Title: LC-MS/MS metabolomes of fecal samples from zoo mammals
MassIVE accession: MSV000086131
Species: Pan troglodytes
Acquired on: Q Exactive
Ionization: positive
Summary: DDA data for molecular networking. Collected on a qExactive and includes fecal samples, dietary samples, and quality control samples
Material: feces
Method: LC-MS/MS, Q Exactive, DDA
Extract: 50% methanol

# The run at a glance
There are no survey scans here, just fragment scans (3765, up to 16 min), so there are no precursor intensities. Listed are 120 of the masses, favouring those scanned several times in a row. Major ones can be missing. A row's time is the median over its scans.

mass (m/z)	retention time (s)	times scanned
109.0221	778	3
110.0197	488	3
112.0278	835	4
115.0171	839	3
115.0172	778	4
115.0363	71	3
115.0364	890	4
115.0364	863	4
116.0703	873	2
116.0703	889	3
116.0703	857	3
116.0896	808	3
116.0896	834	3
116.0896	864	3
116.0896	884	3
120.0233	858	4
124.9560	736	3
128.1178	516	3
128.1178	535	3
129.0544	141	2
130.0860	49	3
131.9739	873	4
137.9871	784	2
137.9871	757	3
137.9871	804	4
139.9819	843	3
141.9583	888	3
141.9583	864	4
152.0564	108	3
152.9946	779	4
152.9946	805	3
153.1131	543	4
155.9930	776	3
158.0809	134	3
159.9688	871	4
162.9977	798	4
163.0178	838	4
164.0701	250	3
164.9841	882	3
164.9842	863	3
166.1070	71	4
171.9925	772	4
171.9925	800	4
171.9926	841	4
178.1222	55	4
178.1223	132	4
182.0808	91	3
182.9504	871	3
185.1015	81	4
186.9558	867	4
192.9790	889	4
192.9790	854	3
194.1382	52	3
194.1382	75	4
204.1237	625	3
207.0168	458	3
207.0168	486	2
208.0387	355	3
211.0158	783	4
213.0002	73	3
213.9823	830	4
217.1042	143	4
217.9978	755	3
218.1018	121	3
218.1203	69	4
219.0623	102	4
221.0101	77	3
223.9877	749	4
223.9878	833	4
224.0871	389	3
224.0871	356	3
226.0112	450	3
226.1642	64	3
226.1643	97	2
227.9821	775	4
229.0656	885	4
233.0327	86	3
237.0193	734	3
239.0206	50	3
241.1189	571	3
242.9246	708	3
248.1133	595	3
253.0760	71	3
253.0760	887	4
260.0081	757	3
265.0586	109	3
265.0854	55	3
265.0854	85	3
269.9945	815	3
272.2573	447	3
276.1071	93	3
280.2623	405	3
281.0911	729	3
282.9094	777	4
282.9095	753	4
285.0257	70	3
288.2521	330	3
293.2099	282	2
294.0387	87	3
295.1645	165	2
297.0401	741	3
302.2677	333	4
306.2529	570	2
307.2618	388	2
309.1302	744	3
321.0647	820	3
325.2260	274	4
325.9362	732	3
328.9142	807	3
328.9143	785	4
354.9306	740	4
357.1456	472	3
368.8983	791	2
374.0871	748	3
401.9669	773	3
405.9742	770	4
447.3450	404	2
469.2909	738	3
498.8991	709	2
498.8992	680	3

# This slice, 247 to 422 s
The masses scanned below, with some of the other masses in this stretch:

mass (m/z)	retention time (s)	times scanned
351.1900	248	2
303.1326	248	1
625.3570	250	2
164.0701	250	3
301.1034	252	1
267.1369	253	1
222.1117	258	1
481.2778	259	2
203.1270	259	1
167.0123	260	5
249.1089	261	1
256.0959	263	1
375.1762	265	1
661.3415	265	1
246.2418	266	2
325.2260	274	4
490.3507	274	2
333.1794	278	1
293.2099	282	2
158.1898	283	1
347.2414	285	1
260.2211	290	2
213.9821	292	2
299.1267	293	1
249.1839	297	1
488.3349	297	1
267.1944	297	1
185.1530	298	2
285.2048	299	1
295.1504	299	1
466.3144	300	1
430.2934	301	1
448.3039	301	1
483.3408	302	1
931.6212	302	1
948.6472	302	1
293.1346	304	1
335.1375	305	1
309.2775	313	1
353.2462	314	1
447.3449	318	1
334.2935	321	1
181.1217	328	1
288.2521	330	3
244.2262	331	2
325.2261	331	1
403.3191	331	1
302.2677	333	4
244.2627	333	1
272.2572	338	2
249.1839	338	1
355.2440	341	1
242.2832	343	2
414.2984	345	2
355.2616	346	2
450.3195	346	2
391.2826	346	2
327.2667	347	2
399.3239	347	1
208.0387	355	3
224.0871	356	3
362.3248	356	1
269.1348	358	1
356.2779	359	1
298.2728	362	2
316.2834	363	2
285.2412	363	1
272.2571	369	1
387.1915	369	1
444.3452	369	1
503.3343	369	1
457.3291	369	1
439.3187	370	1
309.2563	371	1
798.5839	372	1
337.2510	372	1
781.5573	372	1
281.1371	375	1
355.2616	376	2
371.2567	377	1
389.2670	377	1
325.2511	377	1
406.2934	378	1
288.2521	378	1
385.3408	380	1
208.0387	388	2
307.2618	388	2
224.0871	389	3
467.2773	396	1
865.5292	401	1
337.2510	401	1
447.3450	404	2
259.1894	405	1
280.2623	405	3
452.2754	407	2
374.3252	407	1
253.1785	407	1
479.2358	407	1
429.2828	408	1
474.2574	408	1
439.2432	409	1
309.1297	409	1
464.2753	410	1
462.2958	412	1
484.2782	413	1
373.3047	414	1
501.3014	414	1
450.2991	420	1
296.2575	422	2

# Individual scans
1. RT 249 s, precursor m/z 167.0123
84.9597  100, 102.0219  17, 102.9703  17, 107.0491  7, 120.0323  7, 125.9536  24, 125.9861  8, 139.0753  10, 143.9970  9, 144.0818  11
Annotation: Likely calcium adduct ion: CaC5H7N2O2+. Confidence 0.60.

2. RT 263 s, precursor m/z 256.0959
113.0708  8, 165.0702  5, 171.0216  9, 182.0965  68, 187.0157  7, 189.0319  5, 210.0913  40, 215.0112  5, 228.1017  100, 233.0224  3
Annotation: Likely formula C15H13NO3 ([M+H]+, ion C15H14NO3+). Confidence 0.79.
Fragment ions:
  165.0702 C13H9+ loss of C2H5NO3
  182.0965 C13H12N+ loss of C2H2O3
  210.0913 C14H12NO+ loss of CH2O2
  228.1017 C14H14NO2+ loss of CO
Structure candidates for C15H13NO3 [M+H]+, most likely first:
  31% O=Cc1ccc2n1C(Cc1ccccc1)C(=O)OC2
  69% not listed

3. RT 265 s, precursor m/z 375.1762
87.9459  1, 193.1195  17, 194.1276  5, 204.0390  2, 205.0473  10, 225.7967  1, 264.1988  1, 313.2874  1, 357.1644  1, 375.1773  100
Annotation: Likely formula C19H28O6 ([M+Na]+, ion C19H28NaO6+). Confidence 0.96.
Fragment ions:
  193.1195 C10H18NaO2+
  204.0390 C9H9NaO4+•
  205.0473 C9H10NaO4+
  375.1773 C19H28NaO6+ (precursor)
Structure candidates for C19H28O6 [M+Na]+, most likely first:
  14% COC(=O)c1ccc(OCC=C(C)CCC(O)C(C)(C)O)c(OC)c1 (in silico)
  86% not listed

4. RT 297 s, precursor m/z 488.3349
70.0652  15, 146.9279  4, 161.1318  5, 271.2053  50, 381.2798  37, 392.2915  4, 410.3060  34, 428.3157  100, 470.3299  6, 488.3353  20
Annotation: Likely formula C29H45NO5 ([M+H]+, ion C29H46NO5+). Confidence 0.89. Class: Steroids and steroid derivatives.
Fragment ions:
  70.0652 C4H8N+
  161.1318 C12H17+
  271.2053 C19H27O+
  381.2798 C26H37O2+
  410.3060 C27H40NO2+ loss of C2H6O3
  428.3157 C27H42NO3+ loss of C2H4O2
  488.3353 C29H46NO5+ (precursor)

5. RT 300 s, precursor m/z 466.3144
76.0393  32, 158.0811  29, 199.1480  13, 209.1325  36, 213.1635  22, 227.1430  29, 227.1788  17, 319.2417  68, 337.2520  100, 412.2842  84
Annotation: [M+H]+ of glycocholic acid (C26H43NO6); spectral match. CC(CCC(=O)NCC(=O)O)C1CCC2C3C(O)CC4CC(O)CCC4(C)C3CC(O)C12C.
Fragment ions:
  76.0393 C2H6NO2+
  158.0811 C7H12NO3+ from *C(C)CCC(=O)NCC(=O)O
  199.1480 C15H19+
  209.1325 C16H17+
  213.1635 C16H21+
  227.1430 C16H19O+
  227.1788 C17H23+
  319.2417 C24H31+
  337.2520 C24H33O+
  412.2842 C26H38NO3+ loss of 3 H2O

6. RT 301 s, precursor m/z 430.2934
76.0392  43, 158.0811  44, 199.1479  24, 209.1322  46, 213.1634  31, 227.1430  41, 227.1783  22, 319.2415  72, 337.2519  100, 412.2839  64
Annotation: Comes out with scan 5, and the two masses fit one molecule, C26H43NO6, as [M+H]+ there and [M+H-2H2O]+ here. That would make the ion C26H40NO4+.
Fragment ions:
  76.0392 C2H6NO2+
  158.0811 C7H12NO3+
  199.1479 C15H19+
  209.1322 C16H17+
  213.1634 C16H21+
  227.1430 C16H19O+
  319.2415 C24H31+
  337.2519 C24H33O+ loss of C2H7NO3
  412.2839 C26H38NO3+ loss of H2O

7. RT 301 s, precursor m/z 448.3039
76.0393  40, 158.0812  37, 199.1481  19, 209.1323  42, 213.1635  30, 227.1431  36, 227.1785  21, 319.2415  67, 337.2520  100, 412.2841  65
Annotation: Comes out with scan 5, and together they fit one molecule, C26H43NO6, as [M+H]+ there and [M+H-H2O]+ here. Putatively glycocholic acid (C26H43NO6, [M+H-H2O]+): CC12CCC(O)CC1CC(O)C1C2CC(O)C2(C)C(C(C)CCC(=O)NCC(=O)O)CCC12.
Fragment ions:
  76.0393 C2H6NO2+
  158.0812 C7H12NO3+ from *C(C)CCC(=O)NCC(=O)O
  199.1481 C15H19+
  209.1323 C16H17+
  213.1635 C16H21+
  227.1431 C16H19O+
  227.1785 C17H23+
  319.2415 C24H31+
  337.2520 C24H33O+
  412.2841 C26H38NO3+ loss of 2 H2O

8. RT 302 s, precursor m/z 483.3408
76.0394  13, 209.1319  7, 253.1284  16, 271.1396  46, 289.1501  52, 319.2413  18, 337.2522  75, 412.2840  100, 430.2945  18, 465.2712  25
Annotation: Appears at about the same time as scan 5, and the two masses fit one molecule, C26H43NO6, as [M+H]+ there and [M+NH4]+ here. [M+NH4]+ of C26H43NO6: glycocholic acid, CC(CCC(=O)NCC(=O)O)C1CCC2C3C(O)CC4CC(O)CCC4(C)C3CC(O)C12C, or an isomer much like it. Confidence 0.99. Class: Steroids and steroid derivatives.
Fragment ions:
  76.0394 C2H6NO2+
  209.1319 C16H17+
  319.2413 C24H31+
  337.2522 C24H33O+
  412.2840 C26H38NO3+
  430.2945 C26H40NO4+ loss of 2 H2O + NH3
Structure candidates for C26H43NO6 [M+NH4]+, most likely first:
  44% glycocholic acid, CC(CCC(=O)NCC(=O)O)C1CCC2C3C(O)CC4CC(O)CCC4(C)C3CC(O)C12C
  11% CC(CCC(=O)NCC(=O)O)C1CCC2C3(O)CCC4CC(O)CCC4(C)C3CC(O)C12C
  6% CC(CCC(=O)NCC(=O)O)C1CCC2C3CC(O)C4C(O)CCCC4(C)C3CC(O)C12C
  5% CC(CCC(=O)NCC(=O)O)C1CCC2C3CC(O)C4CC(O)CCC4(C)C3CC(O)C12C
  5% glycohyocholic acid, CC(CCC(=O)NCC(=O)O)C1CCC2C3C(O)C(O)C4CC(O)CCC4(C)C3CCC12C
  29% not listed

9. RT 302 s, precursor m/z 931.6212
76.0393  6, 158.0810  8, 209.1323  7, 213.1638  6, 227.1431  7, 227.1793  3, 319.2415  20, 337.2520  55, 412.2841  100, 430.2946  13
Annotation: Comes out with scan 5, and the two masses fit one molecule, C26H43NO6, as [M+H]+ there and [2M+H]+ here. So this ion is probably C52H87N2O12+.
Fragment ions:
  76.0393 C2H6NO2+
  158.0810 C7H12NO3+
  209.1323 C16H17+
  213.1638 C16H21+
  227.1431 C16H19O+
  319.2415 C24H31+
  337.2520 C24H33O+
  412.2841 C26H38NO3+
  430.2946 C26H40NO4+

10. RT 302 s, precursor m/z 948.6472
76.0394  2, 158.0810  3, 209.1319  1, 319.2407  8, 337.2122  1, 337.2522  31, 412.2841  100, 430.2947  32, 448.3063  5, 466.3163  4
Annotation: Comes out with scan 5, and together they fit one molecule, C26H43NO6, as [M+H]+ there and [2M+NH4]+ here. [2M+NH4]+ of C26H43NO6; best candidate, uncertain: glycocholic acid, CC(CCC(=O)NCC(=O)O)C1CCC2C3C(O)CC4CC(O)CCC4(C)C3CC(O)C12C. Another ion of the same compound would help confirm this. Confidence 0.68.
Fragment ions:
  337.2522 C24H33O+
  412.2841 C26H38NO3+
  430.2947 C26H40NO4+
  448.3063 C26H42NO5+
  466.3163 C26H44NO6+

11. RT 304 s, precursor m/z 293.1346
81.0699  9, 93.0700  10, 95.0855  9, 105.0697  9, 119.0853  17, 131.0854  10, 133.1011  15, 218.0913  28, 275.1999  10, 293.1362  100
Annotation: Likely formula C14H22O5 ([M+Na]+, ion C14H22NaO5+). Confidence 0.92.
Fragment ions:
  81.0699 C6H9+
  93.0700 C7H9+
  95.0855 C7H11+
  105.0697 C8H9+
  119.0853 C9H11+
  131.0854 C10H11+
  133.1011 C10H13+
  218.0913 C11H15NaO3+•
  293.1362 C14H22NaO5+ (precursor)

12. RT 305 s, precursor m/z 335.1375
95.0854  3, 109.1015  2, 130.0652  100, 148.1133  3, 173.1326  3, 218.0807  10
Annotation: C20H19N2O3+ fits the precursor's mass; [M+H]+ of C20H18N2O3. Structure not assigned.
Fragment ions:
  130.0652 C9H8N+
  218.0807 C12H12NO3+

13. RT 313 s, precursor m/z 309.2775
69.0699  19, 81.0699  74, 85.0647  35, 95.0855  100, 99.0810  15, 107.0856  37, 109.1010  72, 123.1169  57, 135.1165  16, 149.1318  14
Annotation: Likely formula C20H36O2 ([M+H]+, ion C20H37O2+). Confidence 0.89.
Fragment ions:
  69.0699 C5H9+
  81.0699 C6H9+
  85.0647 C5H9O+
  95.0855 C7H11+
  99.0810 C6H11O+
  107.0856 C8H11+
  109.1010 C8H13+
  123.1169 C9H15+
  135.1165 C10H15+
  149.1318 C11H17+

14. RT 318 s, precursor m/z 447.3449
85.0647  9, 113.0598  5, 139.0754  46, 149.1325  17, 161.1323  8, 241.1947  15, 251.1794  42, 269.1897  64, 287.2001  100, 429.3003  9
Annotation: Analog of Ruscogenin (CC1CCC2(OC1)OC1CC3C4CC=C5CC(O)CC(O)C5(C)C4CCC3(C)C1C2C); mass difference +16.0313, +CH4. Ion C28H47O4+, neutral C28H46O4. Treat the relationship as a lead only.
Fragment ions:
  139.0754 C8H11O2+
  149.1325 C11H17+
  161.1323 C12H17+
  241.1947 C18H25+
  287.2001 C19H27O2+

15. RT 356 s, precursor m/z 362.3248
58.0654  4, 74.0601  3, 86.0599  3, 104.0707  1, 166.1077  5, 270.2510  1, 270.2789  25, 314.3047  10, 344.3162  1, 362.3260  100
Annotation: Ion formula C20H44NO4+; adduct and structure open. Confidence 0.97. Class: Organonitrogen compounds.
Fragment ions:
  58.0654 C3H8N+
  74.0601 C3H8NO+
  86.0599 C4H8NO+
  104.0707 C4H10NO2+
  166.1077 C6H16NO4+
  270.2789 C17H36NO+ loss of C3H8O3
  314.3047 C19H40NO2+ loss of CH4O2
  344.3162 C20H42NO3+ loss of H2O
  362.3260 C20H44NO4+ (precursor)

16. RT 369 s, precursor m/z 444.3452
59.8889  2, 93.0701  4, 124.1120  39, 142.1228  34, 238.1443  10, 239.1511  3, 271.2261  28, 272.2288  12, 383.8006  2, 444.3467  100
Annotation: Ion formula probably C28H46NO3+. Confidence 0.87.
Fragment ions:
  93.0701 C7H9+
  124.1120 C8H14N+
  142.1228 C8H16NO+
  238.1443 C13H20NO3+
  271.2261 C16H31O3+
  444.3467 C28H46NO3+ (precursor)

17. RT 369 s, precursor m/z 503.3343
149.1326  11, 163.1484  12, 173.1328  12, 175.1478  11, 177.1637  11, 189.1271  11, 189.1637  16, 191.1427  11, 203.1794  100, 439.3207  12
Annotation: Ion formula C30H47O6+; adduct and structure open. Confidence 1.00. Class: Prenol lipids.
Fragment ions:
  149.1326 C11H17+
  163.1484 C12H19+
  173.1328 C13H17+
  175.1478 C13H19+
  177.1637 C13H21+
  189.1271 C13H17O+
  189.1637 C14H21+
  191.1427 C13H19O+
  203.1794 C15H23+
  439.3207 C29H43O3+ loss of CH2O2 + H2O

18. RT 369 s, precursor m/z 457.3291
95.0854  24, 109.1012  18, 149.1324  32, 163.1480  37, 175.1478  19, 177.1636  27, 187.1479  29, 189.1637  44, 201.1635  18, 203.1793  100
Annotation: Likely formula C29H44O4 ([M+H]+, ion C29H45O4+). Confidence 0.86.
Fragment ions:
  95.0854 C7H11+
  109.1012 C8H13+
  149.1324 C11H17+
  163.1480 C12H19+
  175.1478 C13H19+
  177.1636 C13H21+
  187.1479 C14H19+
  189.1637 C14H21+
  201.1635 C15H21+
  203.1793 C15H23+

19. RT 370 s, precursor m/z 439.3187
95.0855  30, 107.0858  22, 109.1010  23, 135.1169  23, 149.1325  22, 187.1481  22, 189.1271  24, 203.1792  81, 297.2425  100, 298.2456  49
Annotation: Comes out with scan 18, and the two masses fit one molecule, C29H44O4, as [M+H]+ there and [M+H-H2O]+ here. The ion is then C29H43O3+.
Fragment ions:
  95.0855 C7H11+
  107.0858 C8H11+
  109.1010 C8H13+
  135.1169 C10H15+
  149.1325 C11H17+
  187.1481 C14H19+
  189.1271 C13H17O+
  203.1792 C15H23+
  297.2425 C18H33O3+

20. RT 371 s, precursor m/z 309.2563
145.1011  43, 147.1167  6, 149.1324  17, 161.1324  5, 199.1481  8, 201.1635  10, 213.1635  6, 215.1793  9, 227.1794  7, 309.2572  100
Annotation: Ion formula C23H33+; adduct and structure open. Possibly formed in the source. Confidence 0.98.
Fragment ions:
  145.1011 C11H13+
  147.1167 C11H15+
  149.1324 C11H17+
  161.1324 C12H17+
  199.1481 C15H19+
  201.1635 C15H21+
  213.1635 C16H21+ loss of C7H12
  215.1793 C16H23+ loss of C7H10
  227.1794 C17H23+ loss of C6H10
  309.2572 C23H33+ (precursor)

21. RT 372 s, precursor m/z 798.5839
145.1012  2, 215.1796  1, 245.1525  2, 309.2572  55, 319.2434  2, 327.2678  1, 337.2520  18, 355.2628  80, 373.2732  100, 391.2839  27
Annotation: Likely 12-Ketolithocholic acid, CC(CCC(=O)O)C1CCC2C3CCC4CC(O)CCC4(C)C3CC(=O)C12C or a close isomer (C24H38O4, [2M+NH4]+). Another ion of the same compound would help confirm this. Confidence 0.76.
Fragment ions:
  309.2572 C23H33+
  337.2520 C24H33O+
  355.2628 C24H35O2+
  373.2732 C24H37O3+
  391.2839 C24H39O4+

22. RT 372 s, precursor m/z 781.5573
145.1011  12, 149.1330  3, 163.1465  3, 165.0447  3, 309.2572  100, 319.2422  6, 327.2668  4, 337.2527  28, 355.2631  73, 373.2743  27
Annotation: Elutes with scan 21, and together they fit one molecule, C24H38O4, as [2M+NH4]+ there and [2M+H]+ here. So this ion is probably C48H77O8+.
Fragment ions:
  145.1011 C11H13+
  309.2572 C23H33+
  319.2422 C24H31+
  337.2527 C24H33O+
  355.2631 C24H35O2+
  373.2743 C24H37O3+

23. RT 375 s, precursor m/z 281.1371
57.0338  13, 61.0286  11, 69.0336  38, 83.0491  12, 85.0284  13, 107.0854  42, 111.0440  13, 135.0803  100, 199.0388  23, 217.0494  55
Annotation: Ion formula C15H21O5+; adduct and structure open. Confidence 0.99.
Fragment ions:
  57.0338 C3H5O+
  61.0286 C2H5O2+
  69.0336 C4H5O+
  83.0491 C5H7O+
  85.0284 C4H5O2+
  107.0854 C8H11+
  111.0440 C6H7O2+
  135.0803 C9H11O+

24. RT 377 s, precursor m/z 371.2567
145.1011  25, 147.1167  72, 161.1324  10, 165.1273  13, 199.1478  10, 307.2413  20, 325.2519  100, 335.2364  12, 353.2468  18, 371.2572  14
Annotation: Ion formula C24H35O3+; adduct and structure open. Confidence 1.00. Class: Steroids and steroid derivatives. Possibly formed in the source.
Fragment ions:
  145.1011 C11H13+
  147.1167 C11H15+
  161.1324 C12H17+
  165.1273 C11H17O+
  199.1478 C15H19+
  307.2413 C23H31+ loss of CH2O2 + H2O
  325.2519 C23H33O+ loss of CH2O2
  335.2364 C24H31O+ loss of 2 H2O
  353.2468 C24H33O2+ loss of H2O
  371.2572 C24H35O3+ (precursor)

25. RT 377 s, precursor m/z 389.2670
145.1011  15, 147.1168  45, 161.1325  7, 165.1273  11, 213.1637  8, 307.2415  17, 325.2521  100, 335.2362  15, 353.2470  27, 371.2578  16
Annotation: Ion formula C24H37O4+; adduct and structure open. Confidence 1.00. Class: Steroids and steroid derivatives.
Fragment ions:
  145.1011 C11H13+
  147.1168 C11H15+
  161.1325 C12H17+
  165.1273 C11H17O+
  213.1637 C16H21+
  307.2415 C23H31+
  325.2521 C23H33O+ loss of CH2O2 + H2O
  335.2362 C24H31O+ loss of 3 H2O
  353.2470 C24H33O2+ loss of 2 H2O
  371.2578 C24H35O3+ loss of H2O

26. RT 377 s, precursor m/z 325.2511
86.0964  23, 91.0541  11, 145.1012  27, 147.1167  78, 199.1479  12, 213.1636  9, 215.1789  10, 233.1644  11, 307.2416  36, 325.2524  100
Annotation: Precursor ion composition C23H33O+; no structure assigned.
Fragment ions:
  91.0541 C7H7+
  145.1012 C11H13+
  147.1167 C11H15+
  199.1479 C15H19+
  213.1636 C16H21+
  215.1789 C16H23+
  307.2416 C23H31+ loss of H2O
  325.2524 C23H33O+ (precursor)

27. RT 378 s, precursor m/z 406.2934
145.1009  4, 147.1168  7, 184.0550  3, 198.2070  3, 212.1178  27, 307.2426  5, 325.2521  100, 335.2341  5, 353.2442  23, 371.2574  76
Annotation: [M+NH4]+ of C24H36O4, probably 3,12-Diketocholanic acid, CC(CCC(=O)O)C1CCC2C3CCC4CC(=O)CCC4(C)C3CC(=O)C12C. Confidence 0.70.
Fragment ions:
  145.1009 C11H13+
  147.1168 C11H15+
  307.2426 C23H31+
  325.2521 C23H33O+
  371.2574 C24H35O3+ loss of H2O + NH3
Structure candidates for C24H36O4 [M+NH4]+, most likely first:
  70% 3,12-Diketocholanic acid, CC(CCC(=O)O)C1CCC2C3CCC4CC(=O)CCC4(C)C3CC(=O)C12C
  5% 3,7-Diketocholanic acid, CC(CCC(=O)O)C1CCC2C3C(=O)CC4CC(=O)CCC4(C)C3CCC12C
  25% not listed

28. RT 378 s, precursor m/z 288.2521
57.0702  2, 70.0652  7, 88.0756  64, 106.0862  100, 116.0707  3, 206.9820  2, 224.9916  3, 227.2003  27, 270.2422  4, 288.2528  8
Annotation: [M+H]+, C16H33NO3, C(CCCCCCC)CCCC(=O)N(CCO)CCO, Lauryl diethanolamide [level 2] The spectrum does not place double bonds or branches.
Fragment ions:
  70.0652 C4H8N+
  88.0756 C4H10NO+
  106.0862 C4H12NO2+
  227.2003 C14H27O2+ loss of C2H7NO
  270.2422 C16H32NO2+ loss of H2O
  288.2528 C16H34NO3+ (precursor)

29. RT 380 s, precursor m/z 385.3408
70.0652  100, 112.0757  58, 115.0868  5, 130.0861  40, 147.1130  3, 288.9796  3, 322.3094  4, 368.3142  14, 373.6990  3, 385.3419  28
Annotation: Ion formula C22H45N2O3+; adduct and structure open. Confidence 0.99.
Fragment ions:
  70.0652 C4H8N+
  112.0757 C6H10NO+
  115.0868 C5H11N2O+
  130.0861 C6H12NO2+
  385.3419 C22H45N2O3+ (precursor)

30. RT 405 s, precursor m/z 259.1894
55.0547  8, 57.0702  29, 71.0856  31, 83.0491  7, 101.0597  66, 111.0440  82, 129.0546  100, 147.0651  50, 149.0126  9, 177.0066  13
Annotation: Likely Mono(2-ethylhexyl) adipate, CCCCC(CC)COC(=O)CCCCC(=O)O or a close isomer (C14H26O4, [M+H]+). Confidence 0.82.
Fragment ions:
  55.0547 C4H7+
  57.0702 C4H9+
  71.0856 C5H11+
  83.0491 C5H7O+
  101.0597 C5H9O2+
  111.0440 C6H7O2+
  129.0546 C6H9O3+
  147.0651 C6H11O4+
Structure candidates for C14H26O4 [M+H]+, most likely first:
  40% Mono(2-ethylhexyl) adipate, CCCCC(CC)COC(=O)CCCCC(=O)O
  4% Diisobutyl adipate, CC(C)COC(=O)CCCCC(=O)OCC(C)C
  56% not listed

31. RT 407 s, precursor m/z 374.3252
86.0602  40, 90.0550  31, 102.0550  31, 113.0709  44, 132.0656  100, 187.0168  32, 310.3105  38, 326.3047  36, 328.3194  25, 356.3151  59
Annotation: Likely formula C21H43NO4 ([M+H]+, ion C21H44NO4+). Confidence 0.95.
Fragment ions:
  86.0602 C4H8NO+
  90.0550 C3H8NO2+
  102.0550 C4H8NO2+
  132.0656 C5H10NO3+
  310.3105 C20H40NO+ loss of CH2O2 + H2O
  326.3047 C20H40NO2+ loss of CH4O2
  356.3151 C21H42NO3+ loss of H2O
Structure candidates for C21H43NO4 [M+H]+, most likely first:
  20% CCCCCCCCCCCCCCCC(O)C(CO)NC(C)C(=O)O (in silico)
  80% not listed

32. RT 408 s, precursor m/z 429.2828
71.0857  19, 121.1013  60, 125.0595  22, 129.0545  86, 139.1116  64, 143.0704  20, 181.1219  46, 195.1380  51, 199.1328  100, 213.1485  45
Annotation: Likely formula C23H40O7 ([M+H]+, ion C23H41O7+). Confidence 0.94. Class: Carboxylic acids and derivatives.
Fragment ions:
  71.0857 C5H11+
  121.1013 C9H13+
  125.0595 C7H9O2+
  129.0545 C6H9O3+
  139.1116 C9H15O+
  143.0704 C7H11O3+
  181.1219 C11H17O2+
  195.1380 C12H19O2+
  199.1328 C11H19O3+
  213.1485 C12H21O3+

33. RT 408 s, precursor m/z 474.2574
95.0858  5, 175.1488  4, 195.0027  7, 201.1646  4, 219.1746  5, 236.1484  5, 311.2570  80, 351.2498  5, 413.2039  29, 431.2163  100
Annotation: Likely formula C21H42NO7P ([M+Na]+, ion C21H42NNaO7P+). Confidence 0.95.
Fragment ions:
  95.0858 C7H11+
  175.1488 C13H19+
  195.0027 C3H9NaO6P+
  201.1646 C15H21+
  219.1746 C15H23O+
  311.2570 C19H35O3+
  351.2498 C19H36NaO4+
  431.2163 C19H37NaO7P+ loss of C2H5N

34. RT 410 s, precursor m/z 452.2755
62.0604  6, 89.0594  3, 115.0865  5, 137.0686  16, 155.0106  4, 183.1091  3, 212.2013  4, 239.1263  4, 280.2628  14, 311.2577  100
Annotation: Elutes with scan 33, and together they fit one molecule, C21H42NO7P, as [M+Na]+ there and [M+H]+ here. Level 3: LPE 16:1 | C21H42NO7P | [M+H]+.
Fragment ions:
  62.0604 C2H8NO+
  280.2628 C18H34NO+
  311.2577 C19H35O3+

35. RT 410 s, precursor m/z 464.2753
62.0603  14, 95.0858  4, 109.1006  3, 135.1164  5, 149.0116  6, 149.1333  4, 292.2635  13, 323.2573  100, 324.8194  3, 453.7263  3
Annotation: Lipid: LPE 17:2 (C22H42NO7P, [M+H]+).
Fragment ions:
  62.0603 C2H8NO+
  95.0858 C7H11+
  135.1164 C10H15+
  292.2635 C19H34NO+
  323.2573 C20H35O3+

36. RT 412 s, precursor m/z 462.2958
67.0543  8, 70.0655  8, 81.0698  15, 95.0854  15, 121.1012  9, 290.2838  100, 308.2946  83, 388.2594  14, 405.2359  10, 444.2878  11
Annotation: Likely the lipid LPE O-18:3 (C23H44NO6P, [M+H]+). Confidence 0.84.
Fragment ions:
  67.0543 C5H7+
  70.0655 C4H8N+
  81.0698 C6H9+
  95.0854 C7H11+
  121.1012 C9H13+
  290.2838 C20H36N+
  308.2946 C20H38NO+
  444.2878 C23H43NO5P+ loss of H2O

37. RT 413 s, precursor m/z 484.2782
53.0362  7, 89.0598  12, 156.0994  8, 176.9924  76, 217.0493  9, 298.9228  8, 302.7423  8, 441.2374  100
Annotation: Elutes with scan 36, and the two masses fit one molecule, C23H44NO6P, as [M+H]+ there and [M+Na]+ here. Likely the lipid LPE O-18:3 (C23H44NO6P, [M+Na]+). Confidence 0.72.
Fragment ions:
  156.0994 C6H15NNaO2+
  176.9924 C3H7NaO5P+
  441.2374 C21H39NaO6P+ loss of C2H5N

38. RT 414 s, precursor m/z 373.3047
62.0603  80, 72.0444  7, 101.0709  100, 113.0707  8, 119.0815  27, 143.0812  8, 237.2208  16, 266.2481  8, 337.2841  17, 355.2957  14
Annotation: Likely formula C20H40N2O4 ([M+H]+, ion C20H41N2O4+). Confidence 0.99. Class: Carboxylic acids and derivatives.
Fragment ions:
  62.0603 C2H8NO+
  72.0444 C3H6NO+
  101.0709 C4H9N2O+
  113.0707 C5H9N2O+
  119.0815 C4H11N2O2+
  143.0812 C6H11N2O2+
  237.2208 C16H29O+
  266.2481 C17H32NO+
  337.2841 C20H37N2O2+ loss of 2 H2O
  355.2957 C20H39N2O3+ loss of H2O
Structure candidates for C20H40N2O4 [M+H]+, most likely first:
  20% CCCCCCCCCCCCCC(O)CC(=O)NCC(=O)NCCO (in silico)
  80% not listed

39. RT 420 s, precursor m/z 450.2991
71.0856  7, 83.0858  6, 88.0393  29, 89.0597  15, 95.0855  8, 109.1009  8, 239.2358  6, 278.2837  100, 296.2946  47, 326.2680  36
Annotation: Best formula C29H39NO3 as [M+H]+; not identified further.
Fragment ions:
  71.0856 C5H11+
  83.0858 C6H11+
  88.0393 C3H6NO2+
  95.0855 C7H11+
  109.1009 C8H13+

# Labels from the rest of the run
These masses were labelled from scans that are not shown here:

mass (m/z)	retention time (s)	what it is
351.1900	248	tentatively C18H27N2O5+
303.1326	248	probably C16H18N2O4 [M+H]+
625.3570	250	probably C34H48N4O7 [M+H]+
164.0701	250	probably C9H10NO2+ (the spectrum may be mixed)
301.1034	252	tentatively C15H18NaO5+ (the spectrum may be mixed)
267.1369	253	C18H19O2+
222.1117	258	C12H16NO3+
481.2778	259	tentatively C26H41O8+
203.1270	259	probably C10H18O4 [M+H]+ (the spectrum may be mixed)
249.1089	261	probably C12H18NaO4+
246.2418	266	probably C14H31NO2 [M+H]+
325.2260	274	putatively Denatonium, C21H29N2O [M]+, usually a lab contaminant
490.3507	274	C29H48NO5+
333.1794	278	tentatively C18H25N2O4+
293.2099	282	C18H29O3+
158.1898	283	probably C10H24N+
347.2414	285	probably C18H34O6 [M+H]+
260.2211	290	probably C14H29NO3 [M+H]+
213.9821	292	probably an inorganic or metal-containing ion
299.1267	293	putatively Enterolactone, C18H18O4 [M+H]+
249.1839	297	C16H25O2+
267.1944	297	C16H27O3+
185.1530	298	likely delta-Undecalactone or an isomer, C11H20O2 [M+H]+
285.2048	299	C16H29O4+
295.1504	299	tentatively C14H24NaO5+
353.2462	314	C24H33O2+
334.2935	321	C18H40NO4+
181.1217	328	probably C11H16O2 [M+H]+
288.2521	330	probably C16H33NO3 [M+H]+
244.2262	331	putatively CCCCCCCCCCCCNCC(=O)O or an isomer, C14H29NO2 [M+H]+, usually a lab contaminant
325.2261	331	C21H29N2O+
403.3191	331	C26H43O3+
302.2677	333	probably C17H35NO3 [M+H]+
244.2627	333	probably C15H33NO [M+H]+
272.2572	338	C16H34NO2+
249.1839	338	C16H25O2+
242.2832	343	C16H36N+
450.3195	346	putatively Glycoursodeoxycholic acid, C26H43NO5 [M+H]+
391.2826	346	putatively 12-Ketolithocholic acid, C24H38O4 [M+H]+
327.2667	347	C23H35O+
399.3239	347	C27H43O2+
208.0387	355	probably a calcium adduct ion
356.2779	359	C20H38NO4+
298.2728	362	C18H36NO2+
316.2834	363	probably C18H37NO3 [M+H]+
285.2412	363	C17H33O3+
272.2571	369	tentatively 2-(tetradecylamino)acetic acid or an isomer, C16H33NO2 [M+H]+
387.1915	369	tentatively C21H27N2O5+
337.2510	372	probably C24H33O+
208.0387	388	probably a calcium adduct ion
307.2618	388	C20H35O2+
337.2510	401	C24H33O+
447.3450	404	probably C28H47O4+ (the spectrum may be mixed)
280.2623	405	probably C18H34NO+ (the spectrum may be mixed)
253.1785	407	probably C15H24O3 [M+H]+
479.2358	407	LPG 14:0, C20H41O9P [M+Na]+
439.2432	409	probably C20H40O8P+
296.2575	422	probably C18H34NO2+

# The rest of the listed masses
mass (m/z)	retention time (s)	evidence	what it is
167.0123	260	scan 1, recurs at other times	probably a calcium adduct ion (perhaps background, or a peak's tail)
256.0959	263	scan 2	probably C15H13NO3 [M+H]+
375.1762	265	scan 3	probably C19H28O6 [M+Na]+
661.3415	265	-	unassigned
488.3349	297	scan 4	probably C29H45NO5 [M+H]+
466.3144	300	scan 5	putatively glycocholic acid, C26H43NO6 [M+H]+
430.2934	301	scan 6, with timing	probably [M+H-2H2O]+ of the molecule that gives 466.3144 (putatively glycocholic acid)
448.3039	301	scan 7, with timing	probably [M+H-H2O]+ of the molecule that gives 466.3144 (putatively glycocholic acid)
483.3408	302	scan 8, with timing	probably [M+NH4]+ of the molecule that gives 466.3144 (putatively glycocholic acid)
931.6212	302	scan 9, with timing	probably [2M+H]+ of the molecule that gives 466.3144 (putatively glycocholic acid)
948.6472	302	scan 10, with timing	probably [2M+NH4]+ of the molecule that gives 466.3144 (putatively glycocholic acid)
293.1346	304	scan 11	probably C14H22O5 [M+Na]+
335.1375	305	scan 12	probably C20H18N2O3 [M+H]+
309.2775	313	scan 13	probably C20H36O2 [M+H]+
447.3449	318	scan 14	C28H47O4+
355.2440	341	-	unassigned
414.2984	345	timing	probably [M+H-2H2O]+ of the molecule that gives 450.3195 (putatively Glycoursodeoxycholic acid)
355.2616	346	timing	probably [M+H-2H2O]+ of the molecule that gives 391.2826 (putatively 12-Ketolithocholic acid)
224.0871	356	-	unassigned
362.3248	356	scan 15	C20H44NO4+
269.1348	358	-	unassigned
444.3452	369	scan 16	tentatively C28H46NO3+
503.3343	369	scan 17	C30H47O6+
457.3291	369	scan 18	probably C29H44O4 [M+H]+
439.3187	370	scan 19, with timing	probably [M+H-H2O]+ of the molecule that gives 457.3291 (C29H44O4)
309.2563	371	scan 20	probably C23H33+
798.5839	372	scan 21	likely 12-Ketolithocholic acid or an isomer, C24H38O4 [2M+NH4]+
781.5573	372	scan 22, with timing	probably [2M+H]+ of the molecule that gives 798.5839 (likely 12-Ketolithocholic acid or an isomer)
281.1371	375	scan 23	C15H21O5+
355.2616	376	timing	probably [M+H-2H2O]+ of the molecule that gives 798.5839 (likely 12-Ketolithocholic acid or an isomer)
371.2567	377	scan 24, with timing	probably [M+H-H2O]+ of the molecule that gives 406.2934 (likely 3,12-Diketocholanic acid)
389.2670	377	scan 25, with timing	probably [M+H]+ of the molecule that gives 406.2934 (likely 3,12-Diketocholanic acid)
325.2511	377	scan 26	C23H33O+
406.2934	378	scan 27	likely 3,12-Diketocholanic acid, C24H36O4 [M+NH4]+
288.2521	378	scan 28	putatively Lauryl diethanolamide or an isomer, C16H33NO3 [M+H]+, usually a lab contaminant
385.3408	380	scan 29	C22H45N2O3+
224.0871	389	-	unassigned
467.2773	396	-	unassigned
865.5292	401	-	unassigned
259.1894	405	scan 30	likely Mono(2-ethylhexyl) adipate or an isomer, C14H26O4 [M+H]+, usually a lab contaminant
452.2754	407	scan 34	LPE 16:1, C21H42NO7P [M+H]+
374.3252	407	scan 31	probably C21H43NO4 [M+H]+
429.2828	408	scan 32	probably C23H40O7 [M+H]+
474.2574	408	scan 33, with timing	probably [M+Na]+ of the molecule that gives 452.2754 (LPE 16:1)
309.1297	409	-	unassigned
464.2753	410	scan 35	LPE 17:2, C22H42NO7P [M+H]+
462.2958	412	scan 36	likely LPE O-18:3, C23H44NO6P [M+H]+
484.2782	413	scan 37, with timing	probably [M+Na]+ of the molecule that gives 462.2958 (likely LPE O-18:3)
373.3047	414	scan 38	probably C20H40N2O4 [M+H]+
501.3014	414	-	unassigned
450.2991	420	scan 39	probably C29H39NO3 [M+H]+

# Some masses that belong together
- At 300 s, 6 masses probably come from one molecule, putatively glycocholic acid (C26H43NO6): 466.3144 [M+H]+, 483.3408 [M+NH4]+, 448.3039 [M+H-H2O]+, 430.2934 [M+H-2H2O]+, 931.6212 [2M+H]+ and 948.6472 [2M+NH4]+.
- At 346 s, 2 masses probably come from one molecule, putatively Glycoursodeoxycholic acid (C26H43NO5): 450.3195 [M+H]+ and 414.2984 [M+H-2H2O]+.
- At 346 s, 2 masses probably come from one molecule, putatively 12-Ketolithocholic acid (C24H38O4): 391.2826 [M+H]+ and 355.2616 [M+H-2H2O]+.
- At 369 s, 2 masses probably come from one molecule, C29H44O4: 457.3291 [M+H]+ and 439.3187 [M+H-H2O]+.
- At 372 s, 3 masses probably come from one molecule, likely 12-Ketolithocholic acid or an isomer (C24H38O4): 798.5839 [2M+NH4]+, 355.2616 [M+H-2H2O]+ and 781.5573 [2M+H]+.
- At 378 s, 3 masses probably come from one molecule, likely 3,12-Diketocholanic acid (C24H36O4): 406.2934 [M+NH4]+, 389.2670 [M+H]+ and 371.2567 [M+H-H2O]+.
- At 407 s, 2 masses probably come from one molecule, LPE 16:1 (C21H42NO7P): 452.2754 [M+H]+ and 474.2574 [M+Na]+.
- At 412 s, 2 masses probably come from one molecule, likely LPE O-18:3 (C23H44NO6P): 462.2958 [M+H]+ and 484.2782 [M+Na]+.